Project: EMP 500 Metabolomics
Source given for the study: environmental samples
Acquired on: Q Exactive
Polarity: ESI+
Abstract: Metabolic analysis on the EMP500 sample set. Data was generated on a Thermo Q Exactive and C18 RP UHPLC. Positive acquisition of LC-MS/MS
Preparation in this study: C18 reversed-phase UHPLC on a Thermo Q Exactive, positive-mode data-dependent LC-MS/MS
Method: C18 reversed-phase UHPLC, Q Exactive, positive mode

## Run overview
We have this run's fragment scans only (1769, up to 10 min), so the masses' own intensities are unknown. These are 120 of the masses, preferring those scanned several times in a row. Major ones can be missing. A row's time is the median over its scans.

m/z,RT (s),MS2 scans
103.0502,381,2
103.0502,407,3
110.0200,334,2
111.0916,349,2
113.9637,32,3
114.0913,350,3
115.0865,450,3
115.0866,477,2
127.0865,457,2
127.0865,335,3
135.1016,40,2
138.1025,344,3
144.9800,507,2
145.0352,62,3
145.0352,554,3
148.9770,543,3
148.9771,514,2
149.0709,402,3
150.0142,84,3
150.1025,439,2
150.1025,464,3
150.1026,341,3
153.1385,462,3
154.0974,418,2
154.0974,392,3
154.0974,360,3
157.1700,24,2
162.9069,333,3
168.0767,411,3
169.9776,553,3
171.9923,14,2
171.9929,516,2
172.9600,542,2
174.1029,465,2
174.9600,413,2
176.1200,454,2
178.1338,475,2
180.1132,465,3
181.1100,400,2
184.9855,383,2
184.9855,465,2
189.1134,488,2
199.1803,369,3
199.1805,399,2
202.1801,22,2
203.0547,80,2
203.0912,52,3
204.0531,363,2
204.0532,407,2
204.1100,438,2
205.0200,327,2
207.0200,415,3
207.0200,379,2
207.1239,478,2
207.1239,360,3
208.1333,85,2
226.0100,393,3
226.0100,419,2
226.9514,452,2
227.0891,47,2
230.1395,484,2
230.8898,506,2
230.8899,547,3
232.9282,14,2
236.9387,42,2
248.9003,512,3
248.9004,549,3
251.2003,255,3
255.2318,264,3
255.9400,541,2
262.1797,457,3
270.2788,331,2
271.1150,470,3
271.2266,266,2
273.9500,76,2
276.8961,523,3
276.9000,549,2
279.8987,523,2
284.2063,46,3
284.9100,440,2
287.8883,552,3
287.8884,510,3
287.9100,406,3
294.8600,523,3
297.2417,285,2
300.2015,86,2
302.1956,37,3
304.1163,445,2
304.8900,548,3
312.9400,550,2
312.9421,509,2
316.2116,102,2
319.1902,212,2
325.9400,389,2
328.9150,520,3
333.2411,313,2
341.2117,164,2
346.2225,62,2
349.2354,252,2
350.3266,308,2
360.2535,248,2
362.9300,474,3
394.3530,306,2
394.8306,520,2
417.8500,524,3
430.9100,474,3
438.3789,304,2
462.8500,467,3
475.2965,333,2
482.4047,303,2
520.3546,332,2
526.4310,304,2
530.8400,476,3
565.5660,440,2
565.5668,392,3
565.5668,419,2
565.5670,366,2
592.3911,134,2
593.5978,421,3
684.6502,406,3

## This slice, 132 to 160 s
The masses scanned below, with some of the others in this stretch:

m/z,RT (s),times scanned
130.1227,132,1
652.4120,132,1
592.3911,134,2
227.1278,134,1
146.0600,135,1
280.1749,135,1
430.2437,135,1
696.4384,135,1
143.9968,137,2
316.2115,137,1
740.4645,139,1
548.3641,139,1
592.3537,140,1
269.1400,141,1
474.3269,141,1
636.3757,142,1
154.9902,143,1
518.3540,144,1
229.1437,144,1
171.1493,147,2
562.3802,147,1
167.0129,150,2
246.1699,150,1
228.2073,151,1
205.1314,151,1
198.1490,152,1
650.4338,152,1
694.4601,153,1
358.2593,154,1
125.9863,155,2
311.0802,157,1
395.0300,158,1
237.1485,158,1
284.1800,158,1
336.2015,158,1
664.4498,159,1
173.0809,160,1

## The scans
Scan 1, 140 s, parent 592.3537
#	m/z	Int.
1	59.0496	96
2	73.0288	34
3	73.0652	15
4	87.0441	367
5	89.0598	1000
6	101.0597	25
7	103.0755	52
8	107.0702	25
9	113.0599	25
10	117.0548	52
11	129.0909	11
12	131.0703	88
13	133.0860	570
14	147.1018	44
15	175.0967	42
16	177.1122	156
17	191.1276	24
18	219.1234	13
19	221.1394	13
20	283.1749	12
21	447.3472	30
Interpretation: Fragment formulas: 133.0860 C6H13O3+, 89.0598 C4H9O2+. Ion C25H54NO14+, likely [M+NH4]+ of C25H50O14; structure open. Likely class: Carboxylic acids and derivatives.
Possible structures for C25H50O14 [M+NH4]+ (probability):
- O=C(O)CCOCCOCCOCCOCCOCCOCCOCCOCCOCCOCCOCCO, p=13%
- O=COCCOCCOCCOCCOCCOCCOCCOCCOCCOCCOCCOCCO (in silico), p=12%
- COC(=O)COCCOCCOCCOCCOCCOCCOCCOCCOCCOCCOCCO, p=9%
- not listed, p=66%

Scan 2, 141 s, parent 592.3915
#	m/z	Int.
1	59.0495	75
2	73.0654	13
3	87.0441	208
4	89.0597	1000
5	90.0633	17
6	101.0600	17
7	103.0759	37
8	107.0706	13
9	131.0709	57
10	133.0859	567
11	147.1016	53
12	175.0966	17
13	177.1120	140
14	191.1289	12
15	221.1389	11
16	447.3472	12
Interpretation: Ion C26H58NO13+, likely [M+NH4]+ of C26H54O13; structure open. Likely class: Organooxygen compounds.
Possible structures for C26H54O13 [M+NH4]+ (probability):
- CCOCCOCCOCCOCCOCCOCCOCCOCCOCCOCCOCCOCCO, p=43%
- OCCOCCOCCOCCOCCOCCCCOCCOCCOCCOCCOCCOCCO, p=5%
- not listed, p=52%

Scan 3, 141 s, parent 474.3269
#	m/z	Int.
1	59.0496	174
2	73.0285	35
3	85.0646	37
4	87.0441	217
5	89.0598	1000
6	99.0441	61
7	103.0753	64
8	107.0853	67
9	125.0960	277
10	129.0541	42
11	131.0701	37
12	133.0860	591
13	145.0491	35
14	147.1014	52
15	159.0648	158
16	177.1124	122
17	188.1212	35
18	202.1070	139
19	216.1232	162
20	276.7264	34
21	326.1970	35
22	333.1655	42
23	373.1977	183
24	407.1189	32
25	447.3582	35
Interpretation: Ion C21H48NO10+, likely [M+NH4]+ of C21H44O10; structure open. Likely class: Organooxygen compounds.
Possible structures for C21H44O10 [M+NH4]+ (probability):
- CCOCCOCCOCCOCCOCCOCCOCCOCCOCCOC, p=12%
- not listed, p=88%

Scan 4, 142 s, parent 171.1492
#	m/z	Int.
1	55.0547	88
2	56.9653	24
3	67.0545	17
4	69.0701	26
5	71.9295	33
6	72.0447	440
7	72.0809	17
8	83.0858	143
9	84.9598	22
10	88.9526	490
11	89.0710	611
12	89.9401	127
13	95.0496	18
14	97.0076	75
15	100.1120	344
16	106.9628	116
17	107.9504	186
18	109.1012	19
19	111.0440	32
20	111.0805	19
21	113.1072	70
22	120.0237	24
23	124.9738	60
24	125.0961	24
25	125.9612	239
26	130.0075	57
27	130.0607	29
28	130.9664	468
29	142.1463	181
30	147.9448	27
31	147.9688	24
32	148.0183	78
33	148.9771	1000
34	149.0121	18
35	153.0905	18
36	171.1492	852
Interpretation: Ion C9H19N2O+, likely [M+H]+ of C9H18N2O; structure open. Much of the strong signal is not assigned to this ion.

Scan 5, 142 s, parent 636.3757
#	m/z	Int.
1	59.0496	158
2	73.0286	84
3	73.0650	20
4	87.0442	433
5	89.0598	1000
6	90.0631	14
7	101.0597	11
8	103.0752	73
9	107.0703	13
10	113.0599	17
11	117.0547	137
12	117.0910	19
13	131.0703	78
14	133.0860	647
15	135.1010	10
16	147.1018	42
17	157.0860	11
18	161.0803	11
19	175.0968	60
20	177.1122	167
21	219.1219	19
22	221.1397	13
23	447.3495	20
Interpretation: Ion C27H58NO15+, likely [M+NH4]+ of C27H54O15; structure open. This scan alone may not settle the call.
Possible structures for C27H54O15 [M+NH4]+ (probability):
- O=C(O)CCOCCOCCOCCOCCOCCOCCOCCOCCOCCOCCOCCOCCO, p=9%
- COC(=O)COCCOCCOCCOCCOCCOCCOCCOCCOCCOCCOCCOCCO, p=9%
- not listed, p=82%

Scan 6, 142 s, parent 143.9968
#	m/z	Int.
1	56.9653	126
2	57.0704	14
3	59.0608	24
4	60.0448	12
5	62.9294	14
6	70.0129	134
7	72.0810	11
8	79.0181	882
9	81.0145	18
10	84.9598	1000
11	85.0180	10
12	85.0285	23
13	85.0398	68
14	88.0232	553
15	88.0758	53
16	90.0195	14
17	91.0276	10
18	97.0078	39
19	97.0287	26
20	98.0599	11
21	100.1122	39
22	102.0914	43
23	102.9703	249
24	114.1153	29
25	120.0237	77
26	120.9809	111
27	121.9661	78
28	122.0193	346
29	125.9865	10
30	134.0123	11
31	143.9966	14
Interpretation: Low-mass fragments fit 79.0181 C5H3O+. No formula scored well. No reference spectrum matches.

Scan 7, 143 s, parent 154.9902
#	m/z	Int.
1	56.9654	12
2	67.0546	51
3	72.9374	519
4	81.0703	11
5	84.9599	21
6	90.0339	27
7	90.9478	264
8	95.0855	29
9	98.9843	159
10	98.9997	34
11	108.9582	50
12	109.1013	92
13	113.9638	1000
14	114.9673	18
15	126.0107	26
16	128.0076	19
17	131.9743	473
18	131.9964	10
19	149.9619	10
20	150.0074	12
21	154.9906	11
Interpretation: Reads as inorganic or metal-containing ion.

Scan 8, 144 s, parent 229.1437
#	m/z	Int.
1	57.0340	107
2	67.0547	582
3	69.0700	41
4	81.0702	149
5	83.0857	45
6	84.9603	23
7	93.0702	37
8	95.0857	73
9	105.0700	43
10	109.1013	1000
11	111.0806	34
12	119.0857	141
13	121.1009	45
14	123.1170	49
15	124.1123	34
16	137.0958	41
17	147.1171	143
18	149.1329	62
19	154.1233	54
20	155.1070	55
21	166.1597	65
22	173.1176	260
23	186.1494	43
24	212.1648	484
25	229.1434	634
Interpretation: Fragment formulas: 109.1013 C8H13+, 67.0547 C5H7+. Ion C12H21O4+, likely [M+H]+ of C12H20O4; structure open.

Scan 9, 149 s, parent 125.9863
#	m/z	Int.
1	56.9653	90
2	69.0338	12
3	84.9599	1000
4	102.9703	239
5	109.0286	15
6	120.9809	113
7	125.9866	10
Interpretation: Likely calcium adduct ion: CaC3H4NO2+.

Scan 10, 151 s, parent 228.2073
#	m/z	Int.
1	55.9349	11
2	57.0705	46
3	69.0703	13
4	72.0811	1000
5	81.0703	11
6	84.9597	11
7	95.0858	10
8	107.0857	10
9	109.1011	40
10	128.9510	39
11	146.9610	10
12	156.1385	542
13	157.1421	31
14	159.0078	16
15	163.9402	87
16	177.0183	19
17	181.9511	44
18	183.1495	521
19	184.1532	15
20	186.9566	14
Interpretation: Mass differences fit C2H7N to 183.1495. Assigned product ions: 156.1385 C9H18NO+, 72.0811 C4H10N+. Ion formula probably C12H26N3O+.

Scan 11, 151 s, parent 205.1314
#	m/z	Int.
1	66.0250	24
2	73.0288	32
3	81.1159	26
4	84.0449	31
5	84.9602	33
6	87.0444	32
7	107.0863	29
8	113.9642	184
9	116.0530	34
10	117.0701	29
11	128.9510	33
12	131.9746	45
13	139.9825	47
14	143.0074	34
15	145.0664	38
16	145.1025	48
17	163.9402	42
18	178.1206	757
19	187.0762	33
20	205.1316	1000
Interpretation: Mass differences fit HCN to 178.1206. The ion is C10H18N2NaO+. This scan alone may not settle the call.

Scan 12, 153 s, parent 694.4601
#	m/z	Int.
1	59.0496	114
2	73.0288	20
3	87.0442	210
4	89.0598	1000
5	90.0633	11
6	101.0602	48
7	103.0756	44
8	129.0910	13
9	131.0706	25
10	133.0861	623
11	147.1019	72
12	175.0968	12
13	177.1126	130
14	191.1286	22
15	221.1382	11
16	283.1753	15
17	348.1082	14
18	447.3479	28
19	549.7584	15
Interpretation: Ion C31H68NO15+, likely [M+NH4]+ of C31H64O15; structure open. Likely class: Organooxygen compounds.

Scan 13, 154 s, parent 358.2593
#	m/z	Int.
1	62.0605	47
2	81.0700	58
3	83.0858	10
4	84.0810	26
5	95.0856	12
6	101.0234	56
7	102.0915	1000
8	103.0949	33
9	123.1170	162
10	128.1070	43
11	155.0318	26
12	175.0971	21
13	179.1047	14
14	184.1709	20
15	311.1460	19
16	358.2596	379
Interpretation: Ion formula probably C19H36NO5+.
Possible structures for C19H35NO5 [M+H]+ (probability):
- CCCCOC(=O)CCC(=O)OC1CC(C)(C)N(CCO)C(C)(C)C1 (in silico), p=12%
- not listed, p=88%

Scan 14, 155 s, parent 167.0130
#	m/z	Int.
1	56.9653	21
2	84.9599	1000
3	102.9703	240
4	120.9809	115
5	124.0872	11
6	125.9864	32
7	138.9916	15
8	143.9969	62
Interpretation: Reads as inorganic or metal-containing ion.

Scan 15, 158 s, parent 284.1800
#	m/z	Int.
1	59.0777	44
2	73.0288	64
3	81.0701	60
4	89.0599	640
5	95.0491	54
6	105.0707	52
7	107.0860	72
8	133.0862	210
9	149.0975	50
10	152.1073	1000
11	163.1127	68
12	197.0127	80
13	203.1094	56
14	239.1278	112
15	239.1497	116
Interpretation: Low-mass fragments fit 163.1127 C11H15O+, 152.1073 C9H14NO+, 133.0862 C6H13O3+, 107.0860 C8H11+, 89.0599 C4H9O2+. Possible markers: 133.0862 (polyethylene glycol unit), 89.0599 (polyethylene glycol unit). No formula scored well. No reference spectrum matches.

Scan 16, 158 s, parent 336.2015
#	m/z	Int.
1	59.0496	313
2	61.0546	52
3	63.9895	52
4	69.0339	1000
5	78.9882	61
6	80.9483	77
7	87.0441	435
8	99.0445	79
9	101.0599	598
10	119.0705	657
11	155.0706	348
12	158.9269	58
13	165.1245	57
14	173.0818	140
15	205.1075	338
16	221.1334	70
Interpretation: Assigned product ions: 119.0705 C5H11O3+, 69.0339 C4H5O+. Ion C15H30NO7+, likely [M+NH4]+ of C15H26O7; structure open.

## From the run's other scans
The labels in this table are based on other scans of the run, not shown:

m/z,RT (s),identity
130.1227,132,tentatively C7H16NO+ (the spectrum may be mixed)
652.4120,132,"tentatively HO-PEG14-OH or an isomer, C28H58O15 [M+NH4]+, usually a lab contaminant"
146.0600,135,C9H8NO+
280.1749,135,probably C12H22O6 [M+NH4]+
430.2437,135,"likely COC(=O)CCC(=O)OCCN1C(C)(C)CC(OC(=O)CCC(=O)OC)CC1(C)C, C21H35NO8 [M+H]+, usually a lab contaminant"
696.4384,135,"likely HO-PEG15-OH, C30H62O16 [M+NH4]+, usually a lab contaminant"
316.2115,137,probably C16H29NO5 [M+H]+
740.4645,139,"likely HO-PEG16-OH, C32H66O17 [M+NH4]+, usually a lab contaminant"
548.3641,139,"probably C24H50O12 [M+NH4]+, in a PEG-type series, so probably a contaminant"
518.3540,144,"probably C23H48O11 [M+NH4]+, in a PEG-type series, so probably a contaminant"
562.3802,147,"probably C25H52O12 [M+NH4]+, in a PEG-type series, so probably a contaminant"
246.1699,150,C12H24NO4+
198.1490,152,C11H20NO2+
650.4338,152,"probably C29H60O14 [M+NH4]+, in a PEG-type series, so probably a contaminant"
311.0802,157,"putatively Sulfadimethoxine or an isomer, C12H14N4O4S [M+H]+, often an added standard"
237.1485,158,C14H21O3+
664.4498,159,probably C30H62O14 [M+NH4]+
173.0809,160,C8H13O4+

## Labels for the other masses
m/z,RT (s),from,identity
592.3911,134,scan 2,"probably C26H54O13 [M+NH4]+, in a PEG-type series, so probably a contaminant"
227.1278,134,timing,probably [M+H-2H2O]+ of the molecule that gives 280.1749 (C12H22O6)
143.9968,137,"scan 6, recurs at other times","not assigned (perhaps background, or a peak's tail)"
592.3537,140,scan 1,probably C25H50O14 [M+NH4]+
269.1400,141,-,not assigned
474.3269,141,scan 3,"probably C21H44O10 [M+NH4]+, in a PEG-type series, so probably a contaminant"
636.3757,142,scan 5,probably C27H54O15 [M+NH4]+
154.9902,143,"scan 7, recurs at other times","probably an inorganic or metal-containing ion (perhaps background, or a peak's tail)"
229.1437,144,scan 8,probably C12H20O4 [M+H]+
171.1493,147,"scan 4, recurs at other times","probably C9H18N2O [M+H]+ (the spectrum may be mixed) (perhaps background, or a peak's tail)"
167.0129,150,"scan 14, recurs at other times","probably an inorganic or metal-containing ion (perhaps background, or a peak's tail)"
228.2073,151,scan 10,tentatively C12H26N3O+
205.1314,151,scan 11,probably C10H18N2NaO+
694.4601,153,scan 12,"probably C31H64O15 [M+NH4]+, in a PEG-type series, so probably a contaminant"
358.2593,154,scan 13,tentatively C19H36NO5+
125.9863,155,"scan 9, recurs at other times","probably a calcium adduct ion (perhaps background, or a peak's tail)"
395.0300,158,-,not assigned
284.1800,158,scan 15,not assigned
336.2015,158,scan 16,probably C15H26O7 [M+NH4]+

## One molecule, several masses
- At 135 s, 2 masses probably come from one molecule, C12H22O6: 280.1749 [M+NH4]+ and 227.1278 [M+H-2H2O]+.